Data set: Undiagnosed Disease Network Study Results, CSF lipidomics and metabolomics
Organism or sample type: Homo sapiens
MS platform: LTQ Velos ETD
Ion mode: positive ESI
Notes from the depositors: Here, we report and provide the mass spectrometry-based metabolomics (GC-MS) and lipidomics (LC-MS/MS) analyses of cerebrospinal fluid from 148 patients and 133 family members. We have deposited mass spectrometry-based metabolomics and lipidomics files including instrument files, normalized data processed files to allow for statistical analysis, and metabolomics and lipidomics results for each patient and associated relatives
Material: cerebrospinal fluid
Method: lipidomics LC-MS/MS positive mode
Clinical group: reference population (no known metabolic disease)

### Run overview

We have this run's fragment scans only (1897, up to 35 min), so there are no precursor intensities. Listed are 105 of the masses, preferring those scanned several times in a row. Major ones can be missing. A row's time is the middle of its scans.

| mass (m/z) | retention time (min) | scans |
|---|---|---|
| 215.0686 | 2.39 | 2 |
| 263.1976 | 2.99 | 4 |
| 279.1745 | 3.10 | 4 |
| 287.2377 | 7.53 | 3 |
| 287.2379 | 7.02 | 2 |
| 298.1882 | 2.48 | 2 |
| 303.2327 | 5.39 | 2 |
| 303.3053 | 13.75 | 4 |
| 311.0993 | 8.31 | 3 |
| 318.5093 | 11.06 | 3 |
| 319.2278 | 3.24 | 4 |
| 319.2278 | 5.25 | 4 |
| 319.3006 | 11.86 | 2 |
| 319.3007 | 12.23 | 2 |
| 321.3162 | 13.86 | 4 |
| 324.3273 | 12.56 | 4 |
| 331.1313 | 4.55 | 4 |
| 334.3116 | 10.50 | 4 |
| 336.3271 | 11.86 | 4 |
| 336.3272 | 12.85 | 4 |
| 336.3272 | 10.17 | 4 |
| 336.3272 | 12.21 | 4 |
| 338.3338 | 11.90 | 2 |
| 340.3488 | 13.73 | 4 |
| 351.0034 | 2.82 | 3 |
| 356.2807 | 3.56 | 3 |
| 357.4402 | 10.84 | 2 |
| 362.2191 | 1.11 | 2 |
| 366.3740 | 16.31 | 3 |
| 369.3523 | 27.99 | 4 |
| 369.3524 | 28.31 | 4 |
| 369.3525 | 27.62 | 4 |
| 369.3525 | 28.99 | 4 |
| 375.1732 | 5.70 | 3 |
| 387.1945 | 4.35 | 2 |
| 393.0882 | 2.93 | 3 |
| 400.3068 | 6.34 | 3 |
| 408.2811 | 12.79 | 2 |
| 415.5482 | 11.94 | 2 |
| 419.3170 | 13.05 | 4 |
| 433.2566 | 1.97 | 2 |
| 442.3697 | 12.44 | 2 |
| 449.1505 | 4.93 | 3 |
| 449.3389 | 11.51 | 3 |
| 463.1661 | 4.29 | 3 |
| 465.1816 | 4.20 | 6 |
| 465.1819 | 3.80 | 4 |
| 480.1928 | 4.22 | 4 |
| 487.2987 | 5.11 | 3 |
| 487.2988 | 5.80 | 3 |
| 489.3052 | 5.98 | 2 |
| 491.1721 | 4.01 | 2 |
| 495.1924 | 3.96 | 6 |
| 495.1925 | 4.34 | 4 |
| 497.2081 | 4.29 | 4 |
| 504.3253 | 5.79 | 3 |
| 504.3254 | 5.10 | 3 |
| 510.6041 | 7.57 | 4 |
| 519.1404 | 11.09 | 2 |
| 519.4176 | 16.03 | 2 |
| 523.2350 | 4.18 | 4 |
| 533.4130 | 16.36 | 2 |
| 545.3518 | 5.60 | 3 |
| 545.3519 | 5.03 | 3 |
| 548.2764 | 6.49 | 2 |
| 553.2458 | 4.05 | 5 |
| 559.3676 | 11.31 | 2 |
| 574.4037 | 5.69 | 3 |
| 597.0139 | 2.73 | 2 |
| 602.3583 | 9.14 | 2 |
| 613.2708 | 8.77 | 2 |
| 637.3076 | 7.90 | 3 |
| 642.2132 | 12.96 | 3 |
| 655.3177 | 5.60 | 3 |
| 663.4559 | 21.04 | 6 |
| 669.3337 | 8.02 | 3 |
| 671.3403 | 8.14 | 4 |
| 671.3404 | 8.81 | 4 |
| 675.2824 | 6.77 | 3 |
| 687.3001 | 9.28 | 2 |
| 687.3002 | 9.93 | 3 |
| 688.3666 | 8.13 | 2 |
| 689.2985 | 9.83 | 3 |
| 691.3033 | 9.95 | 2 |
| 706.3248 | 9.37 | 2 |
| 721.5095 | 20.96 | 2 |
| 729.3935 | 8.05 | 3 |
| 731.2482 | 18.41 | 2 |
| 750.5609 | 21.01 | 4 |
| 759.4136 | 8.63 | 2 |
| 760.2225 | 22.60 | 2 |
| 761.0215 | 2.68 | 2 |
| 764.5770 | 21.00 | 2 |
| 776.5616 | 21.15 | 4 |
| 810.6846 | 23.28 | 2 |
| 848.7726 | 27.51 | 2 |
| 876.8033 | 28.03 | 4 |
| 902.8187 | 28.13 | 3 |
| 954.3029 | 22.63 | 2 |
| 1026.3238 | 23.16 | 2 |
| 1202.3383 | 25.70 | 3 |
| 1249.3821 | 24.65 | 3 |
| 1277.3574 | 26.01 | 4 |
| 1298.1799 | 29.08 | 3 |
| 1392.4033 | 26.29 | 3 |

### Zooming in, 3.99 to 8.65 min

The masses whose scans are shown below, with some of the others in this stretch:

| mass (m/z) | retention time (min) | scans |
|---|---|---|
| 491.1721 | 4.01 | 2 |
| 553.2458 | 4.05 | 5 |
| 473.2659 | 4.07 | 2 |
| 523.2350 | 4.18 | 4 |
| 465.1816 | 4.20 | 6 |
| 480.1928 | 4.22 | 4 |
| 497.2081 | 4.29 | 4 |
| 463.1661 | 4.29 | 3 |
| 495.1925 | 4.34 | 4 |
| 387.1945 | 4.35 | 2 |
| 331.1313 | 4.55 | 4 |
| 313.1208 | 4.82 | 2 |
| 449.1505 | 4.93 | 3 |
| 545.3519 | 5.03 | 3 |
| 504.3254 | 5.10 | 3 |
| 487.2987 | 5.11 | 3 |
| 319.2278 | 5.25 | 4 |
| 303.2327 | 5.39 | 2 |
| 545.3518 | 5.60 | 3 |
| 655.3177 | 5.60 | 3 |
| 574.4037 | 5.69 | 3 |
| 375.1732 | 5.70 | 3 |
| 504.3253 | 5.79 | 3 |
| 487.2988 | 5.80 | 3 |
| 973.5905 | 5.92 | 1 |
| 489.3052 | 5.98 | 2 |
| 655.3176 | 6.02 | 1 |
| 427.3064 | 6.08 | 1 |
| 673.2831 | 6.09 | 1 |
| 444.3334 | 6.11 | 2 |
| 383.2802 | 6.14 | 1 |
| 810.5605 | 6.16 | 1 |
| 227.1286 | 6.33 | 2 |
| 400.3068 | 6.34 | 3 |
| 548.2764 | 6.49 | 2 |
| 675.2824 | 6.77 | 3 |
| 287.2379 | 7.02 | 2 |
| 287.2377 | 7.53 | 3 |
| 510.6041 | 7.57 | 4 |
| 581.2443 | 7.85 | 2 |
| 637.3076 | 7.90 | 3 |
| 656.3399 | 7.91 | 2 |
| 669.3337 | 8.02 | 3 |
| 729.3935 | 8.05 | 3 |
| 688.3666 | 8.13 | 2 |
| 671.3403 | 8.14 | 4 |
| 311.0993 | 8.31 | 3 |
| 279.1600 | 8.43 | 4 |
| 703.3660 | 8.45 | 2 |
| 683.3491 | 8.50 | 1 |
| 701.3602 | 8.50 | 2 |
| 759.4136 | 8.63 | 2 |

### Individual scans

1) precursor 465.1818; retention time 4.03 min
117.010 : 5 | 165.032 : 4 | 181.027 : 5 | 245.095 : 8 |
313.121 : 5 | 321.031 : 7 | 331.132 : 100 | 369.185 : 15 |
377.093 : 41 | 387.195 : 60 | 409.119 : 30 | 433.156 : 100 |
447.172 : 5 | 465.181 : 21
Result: Losses from the precursor: CH4O to 433.156, C4H8 to 409.119. Tentative formulas, best first: C20H35O8P2+ 0.60. Top candidate: [M+H]+ of C20H34O8P2.

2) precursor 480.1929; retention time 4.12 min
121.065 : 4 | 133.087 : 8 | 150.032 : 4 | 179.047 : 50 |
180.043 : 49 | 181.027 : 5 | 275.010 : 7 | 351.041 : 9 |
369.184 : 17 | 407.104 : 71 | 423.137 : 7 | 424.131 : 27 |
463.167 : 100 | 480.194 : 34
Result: Losses from the precursor: NH3 to 463.167, C4H8 to 424.131. Fragments with one fitting formula: 133.087 C6H13O3+.

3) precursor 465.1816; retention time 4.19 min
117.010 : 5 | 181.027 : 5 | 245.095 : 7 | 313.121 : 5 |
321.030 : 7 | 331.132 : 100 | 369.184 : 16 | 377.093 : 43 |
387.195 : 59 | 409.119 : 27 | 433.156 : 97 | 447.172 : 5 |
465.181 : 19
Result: Losses from the precursor: CH4O to 433.156, C4H8 to 409.119. Tentative formulas, best first: C20H35O8P2+ 0.63. Top candidate: [M+H]+ of C20H34O8P2.

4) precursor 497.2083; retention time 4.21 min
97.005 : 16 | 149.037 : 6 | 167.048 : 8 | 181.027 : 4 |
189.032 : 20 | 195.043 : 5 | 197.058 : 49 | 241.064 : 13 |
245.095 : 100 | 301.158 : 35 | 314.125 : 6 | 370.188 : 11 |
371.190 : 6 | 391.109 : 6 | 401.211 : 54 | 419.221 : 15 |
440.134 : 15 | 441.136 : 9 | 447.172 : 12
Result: Best ion formula, uncertain: C21H39O9P2+. (p = 0.51)

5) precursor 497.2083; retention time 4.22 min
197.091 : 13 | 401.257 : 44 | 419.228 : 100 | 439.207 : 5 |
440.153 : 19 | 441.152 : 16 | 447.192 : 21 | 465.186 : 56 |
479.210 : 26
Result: Best ion formula, uncertain: C25H30ClN6O3+. A better scan would help confirm this.

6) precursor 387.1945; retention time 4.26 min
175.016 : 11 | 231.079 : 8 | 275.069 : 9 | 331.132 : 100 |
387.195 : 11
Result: Losses from the precursor: C4H8 to 331.132. Tentative formulas, best first: C19H32O6P+ 0.55. Top candidate: [M+H]+ of C19H31O6P. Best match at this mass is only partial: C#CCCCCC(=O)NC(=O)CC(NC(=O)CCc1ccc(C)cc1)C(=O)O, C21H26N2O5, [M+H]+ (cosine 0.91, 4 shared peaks).

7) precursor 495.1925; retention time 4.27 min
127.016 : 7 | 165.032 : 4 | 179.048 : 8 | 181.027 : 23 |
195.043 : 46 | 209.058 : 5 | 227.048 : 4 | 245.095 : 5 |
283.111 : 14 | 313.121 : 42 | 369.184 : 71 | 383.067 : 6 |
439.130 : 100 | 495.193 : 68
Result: Losses from the precursor: C4H8 to 439.130. Tentative formulas, best first: C21H37O9P2+ 0.65. Top candidate: [M+H]+ of C21H36O9P2.

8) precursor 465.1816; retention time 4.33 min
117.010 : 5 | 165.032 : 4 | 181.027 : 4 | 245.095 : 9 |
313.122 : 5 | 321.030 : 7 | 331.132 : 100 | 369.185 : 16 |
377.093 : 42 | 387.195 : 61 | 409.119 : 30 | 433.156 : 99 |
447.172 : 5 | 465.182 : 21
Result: Losses from the precursor: CH4O to 433.156, C4H8 to 409.119. Tentative formulas, best first: C20H35O8P2+ 0.58. Top candidate: [M+H]+ of C20H34O8P2.

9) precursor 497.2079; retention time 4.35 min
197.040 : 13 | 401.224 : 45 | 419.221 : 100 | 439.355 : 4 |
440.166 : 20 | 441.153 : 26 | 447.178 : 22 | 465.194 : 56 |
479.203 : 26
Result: Best ion formula, uncertain: C25H30ClN6O3+. A better scan would help confirm this.

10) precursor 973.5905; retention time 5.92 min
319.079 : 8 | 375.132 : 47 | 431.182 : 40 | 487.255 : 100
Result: Best ion formula, uncertain: C58H87O8P2+. A better scan would help confirm this. (p = 0.82)

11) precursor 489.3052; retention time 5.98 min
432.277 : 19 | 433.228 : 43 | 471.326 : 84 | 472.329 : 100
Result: Best ion formula, uncertain: C29H44O4P+. What was isolated is the M+2 isotope of that ion.

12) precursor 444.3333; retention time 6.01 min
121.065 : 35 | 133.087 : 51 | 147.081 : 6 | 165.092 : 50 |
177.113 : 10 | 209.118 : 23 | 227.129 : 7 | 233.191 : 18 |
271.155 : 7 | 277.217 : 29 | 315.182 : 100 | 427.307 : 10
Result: Likely CC(C)(C)CC(C)(C)c1ccc(OCCOCCOCCOCCOCCO)cc1 (C24H42O6, [M+NH4]+). (p = 0.71).
Ranked candidates for C24H42O6 [M+NH4]+: CC(C)(C)CC(C)(C)c1ccc(OCCOCCOCCOCCOCCO)cc1, p=0.71; CCCCCC(C)(C)c1ccc(OCCOCCOCCOCCOCCO)cc1, p=0.04; not listed, p=0.25

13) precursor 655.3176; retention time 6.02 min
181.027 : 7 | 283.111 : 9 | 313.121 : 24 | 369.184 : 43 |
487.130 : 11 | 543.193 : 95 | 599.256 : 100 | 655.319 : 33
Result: Losses from the precursor: C4H8 to 599.256. Tentative formulas, best first: C40H44N2NaO5+ 0.25.

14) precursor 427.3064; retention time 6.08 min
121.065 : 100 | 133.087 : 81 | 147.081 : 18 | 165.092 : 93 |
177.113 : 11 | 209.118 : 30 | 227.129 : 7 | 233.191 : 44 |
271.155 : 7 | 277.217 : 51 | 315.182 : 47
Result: Elutes with scan 12, and the two masses fit one molecule, C24H42O6, as [M+NH4]+ there and [M+H]+ here. Tentatively CC(C)(C)CC(C)(C)c1ccc(OCCOCCOCCOCCOCCO)cc1 (C24H42O6, [M+H]+). (p = 0.69).
Ranked candidates for C24H42O6 [M+H]+: CC(C)(C)CC(C)(C)c1ccc(OCCOCCOCCOCCOCCO)cc1, p=0.69; CCCCCC(C)(C)c1ccc(OCCOCCOCCOCCOCCO)cc1, p=0.04; not listed, p=0.27

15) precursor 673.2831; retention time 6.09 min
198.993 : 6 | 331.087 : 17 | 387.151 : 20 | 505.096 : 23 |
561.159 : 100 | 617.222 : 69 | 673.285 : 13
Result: Losses from the precursor: C4H8 to 617.222. Tentative formulas, best first: C26H51NaO16P+ 0.26.

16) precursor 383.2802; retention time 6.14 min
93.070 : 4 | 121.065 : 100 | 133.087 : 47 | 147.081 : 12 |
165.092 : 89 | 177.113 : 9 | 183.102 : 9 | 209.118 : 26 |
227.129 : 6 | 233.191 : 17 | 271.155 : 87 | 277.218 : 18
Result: Likely Triton X-45(n=4), CC(C)(C)CC(C)(C)c1ccc(OCCOCCOCCOCCO)cc1 (C22H38O5, [M+H]+). (p = 0.75).
Ranked candidates for C22H38O5 [M+H]+: Triton X-45(n=4), CC(C)(C)CC(C)(C)c1ccc(OCCOCCOCCOCCO)cc1, p=0.75; not listed, p=0.25

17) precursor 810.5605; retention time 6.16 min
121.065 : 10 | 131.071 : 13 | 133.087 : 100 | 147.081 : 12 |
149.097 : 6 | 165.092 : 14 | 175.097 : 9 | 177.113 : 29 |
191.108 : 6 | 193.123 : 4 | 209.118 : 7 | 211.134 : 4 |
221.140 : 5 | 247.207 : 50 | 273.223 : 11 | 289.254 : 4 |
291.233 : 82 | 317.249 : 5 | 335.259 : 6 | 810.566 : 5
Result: [M+NH4]+ of C41H76O14; a weak lead is CCCCCCCCCc1ccc(OCCOCCOCCOCCOCCOCCOCCOCCOCCOCCOCCOCCOCCO)cc1 or something close to it. (p = 0.53).
Ranked candidates for C41H76O14 [M+NH4]+: CCCCCCCCCc1ccc(OCCOCCOCCOCCOCCOCCOCCOCCOCCOCCOCCOCCOCCO)cc1, p=0.38; CCC(C)CCC(CC)c1ccc(OCCOCCOCCOCCOCCOCCOCCOCCOCCOCCOCCOCCOCCO)cc1, p=0.06; CCCCCCC(C)(C)c1ccc(OCCOCCOCCOCCOCCOCCOCCOCCOCCOCCOCCOCCOCCO)cc1, p=0.05; CCCCCC(C)(CC)c1ccc(OCCOCCOCCOCCOCCOCCOCCOCCOCCOCCOCCOCCOCCO)cc1, p=0.04; not listed, p=0.47

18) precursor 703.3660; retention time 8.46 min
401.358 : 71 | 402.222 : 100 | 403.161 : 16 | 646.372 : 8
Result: Best ion formula, uncertain: C35H59O10P2+. What was isolated is the M+2 isotope of that ion.

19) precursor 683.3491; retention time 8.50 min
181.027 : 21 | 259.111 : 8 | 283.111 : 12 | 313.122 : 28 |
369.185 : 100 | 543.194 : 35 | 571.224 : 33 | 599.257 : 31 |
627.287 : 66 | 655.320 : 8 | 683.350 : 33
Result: Losses from the precursor: C4H8 to 627.287. Best ion formula, uncertain: C35H57O9P2+. Another ion of the same compound would help confirm this. (p = 0.67)

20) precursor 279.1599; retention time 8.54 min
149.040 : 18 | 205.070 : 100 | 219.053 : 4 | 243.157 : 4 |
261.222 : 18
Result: The ion is C16H23O4+. A better scan would help confirm this. Much of the strong signal is not assigned to this ion.

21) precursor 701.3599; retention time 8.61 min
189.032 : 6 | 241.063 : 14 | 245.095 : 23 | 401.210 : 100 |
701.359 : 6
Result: Best ion formula, uncertain: C35H59O10P2+. (p = 0.75)

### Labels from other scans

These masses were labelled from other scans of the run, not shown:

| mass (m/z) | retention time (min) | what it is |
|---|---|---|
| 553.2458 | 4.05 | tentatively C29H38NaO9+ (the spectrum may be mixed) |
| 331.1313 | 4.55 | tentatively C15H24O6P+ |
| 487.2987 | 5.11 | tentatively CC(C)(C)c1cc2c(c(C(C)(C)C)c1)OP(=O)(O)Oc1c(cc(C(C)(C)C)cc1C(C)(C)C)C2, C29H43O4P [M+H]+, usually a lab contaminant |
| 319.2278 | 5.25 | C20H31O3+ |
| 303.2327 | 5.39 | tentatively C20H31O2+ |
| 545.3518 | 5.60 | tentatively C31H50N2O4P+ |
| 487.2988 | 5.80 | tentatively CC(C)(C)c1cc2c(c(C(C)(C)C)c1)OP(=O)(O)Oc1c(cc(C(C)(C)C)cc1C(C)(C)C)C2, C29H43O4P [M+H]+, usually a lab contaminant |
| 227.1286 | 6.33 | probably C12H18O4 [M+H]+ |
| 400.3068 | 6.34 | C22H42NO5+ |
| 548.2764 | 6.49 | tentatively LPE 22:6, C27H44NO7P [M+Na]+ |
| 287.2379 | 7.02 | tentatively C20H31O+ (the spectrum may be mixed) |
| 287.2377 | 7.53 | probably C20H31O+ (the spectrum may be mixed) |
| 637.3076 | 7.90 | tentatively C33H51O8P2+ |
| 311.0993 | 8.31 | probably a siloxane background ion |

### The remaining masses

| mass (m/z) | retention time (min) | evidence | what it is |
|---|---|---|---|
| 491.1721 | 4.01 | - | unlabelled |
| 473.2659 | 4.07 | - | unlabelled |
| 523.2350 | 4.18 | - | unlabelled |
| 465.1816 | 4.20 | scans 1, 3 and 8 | unlabelled |
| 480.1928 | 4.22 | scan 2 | unlabelled |
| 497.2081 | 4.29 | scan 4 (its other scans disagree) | tentatively C21H39O9P2+ |
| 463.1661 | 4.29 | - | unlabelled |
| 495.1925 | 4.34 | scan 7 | unlabelled |
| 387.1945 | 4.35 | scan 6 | unlabelled |
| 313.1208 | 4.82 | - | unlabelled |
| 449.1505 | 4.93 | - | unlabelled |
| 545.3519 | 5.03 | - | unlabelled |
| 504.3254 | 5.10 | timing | probably [M+NH4]+ of the molecule that gives 487.2987 (C29H43O4P), usually a lab contaminant |
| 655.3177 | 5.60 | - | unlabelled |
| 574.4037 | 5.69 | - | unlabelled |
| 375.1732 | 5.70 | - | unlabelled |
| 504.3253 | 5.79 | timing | probably [M+NH4]+ of the molecule that gives 487.2988 (C29H43O4P), usually a lab contaminant |
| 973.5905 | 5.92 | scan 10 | tentatively C58H87O8P2+ |
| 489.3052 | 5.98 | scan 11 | perhaps an isotope peak of C29H44O4P+ |
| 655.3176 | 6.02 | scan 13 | unlabelled |
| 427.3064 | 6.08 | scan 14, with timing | probably [M+H]+ of the molecule that gives 444.3334 (likely CC(C)(C)CC(C)(C)c1ccc(OCCOCCOCCOCCOCCO)cc1), usually a lab contaminant |
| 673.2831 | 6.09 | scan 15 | unlabelled |
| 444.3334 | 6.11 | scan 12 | likely CC(C)(C)CC(C)(C)c1ccc(OCCOCCOCCOCCOCCO)cc1, C24H42O6 [M+NH4]+, usually a lab contaminant |
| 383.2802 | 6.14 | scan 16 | likely Triton X-45(n=4), C22H38O5 [M+H]+, usually a lab contaminant |
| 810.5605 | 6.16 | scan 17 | tentatively CCCCCCCCCc1ccc(OCCOCCOCCOCCOCCOCCOCCOCCOCCOCCOCCOCCOCCO)cc1 or an isomer, C41H76O14 [M+NH4]+, usually a lab contaminant |
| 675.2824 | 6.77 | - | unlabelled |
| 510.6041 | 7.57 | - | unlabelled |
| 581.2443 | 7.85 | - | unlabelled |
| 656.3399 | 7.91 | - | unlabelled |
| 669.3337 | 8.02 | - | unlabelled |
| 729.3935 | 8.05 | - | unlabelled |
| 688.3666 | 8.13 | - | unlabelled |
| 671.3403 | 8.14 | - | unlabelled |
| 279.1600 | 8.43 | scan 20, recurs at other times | probably C16H23O4+ (the spectrum may be mixed) (perhaps background, or a peak's tail) |
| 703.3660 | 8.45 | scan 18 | perhaps an isotope peak of C35H59O10P2+ |
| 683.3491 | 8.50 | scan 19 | tentatively C35H57O9P2+ |
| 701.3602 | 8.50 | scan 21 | tentatively C35H59O10P2+ |
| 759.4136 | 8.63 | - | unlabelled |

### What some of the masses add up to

- At 5.11 min, 2 masses probably come from one molecule, tentatively CC(C)(C)c1cc2c(c(C(C)(C)C)c1)OP(=O)(O)Oc1c(cc(C(C)(C)C)cc1C(C)(C)C)C2 (C29H43O4P), usually a lab contaminant: 487.2987 [M+H]+ and 504.3254 [M+NH4]+.
- At 5.80 min, 2 masses probably come from one molecule, tentatively CC(C)(C)c1cc2c(c(C(C)(C)C)c1)OP(=O)(O)Oc1c(cc(C(C)(C)C)cc1C(C)(C)C)C2 (C29H43O4P), usually a lab contaminant: 487.2988 [M+H]+ and 504.3253 [M+NH4]+.
- At 6.11 min, 2 masses probably come from one molecule, likely CC(C)(C)CC(C)(C)c1ccc(OCCOCCOCCOCCOCCO)cc1 (C24H42O6), usually a lab contaminant: 444.3334 [M+NH4]+ and 427.3064 [M+H]+.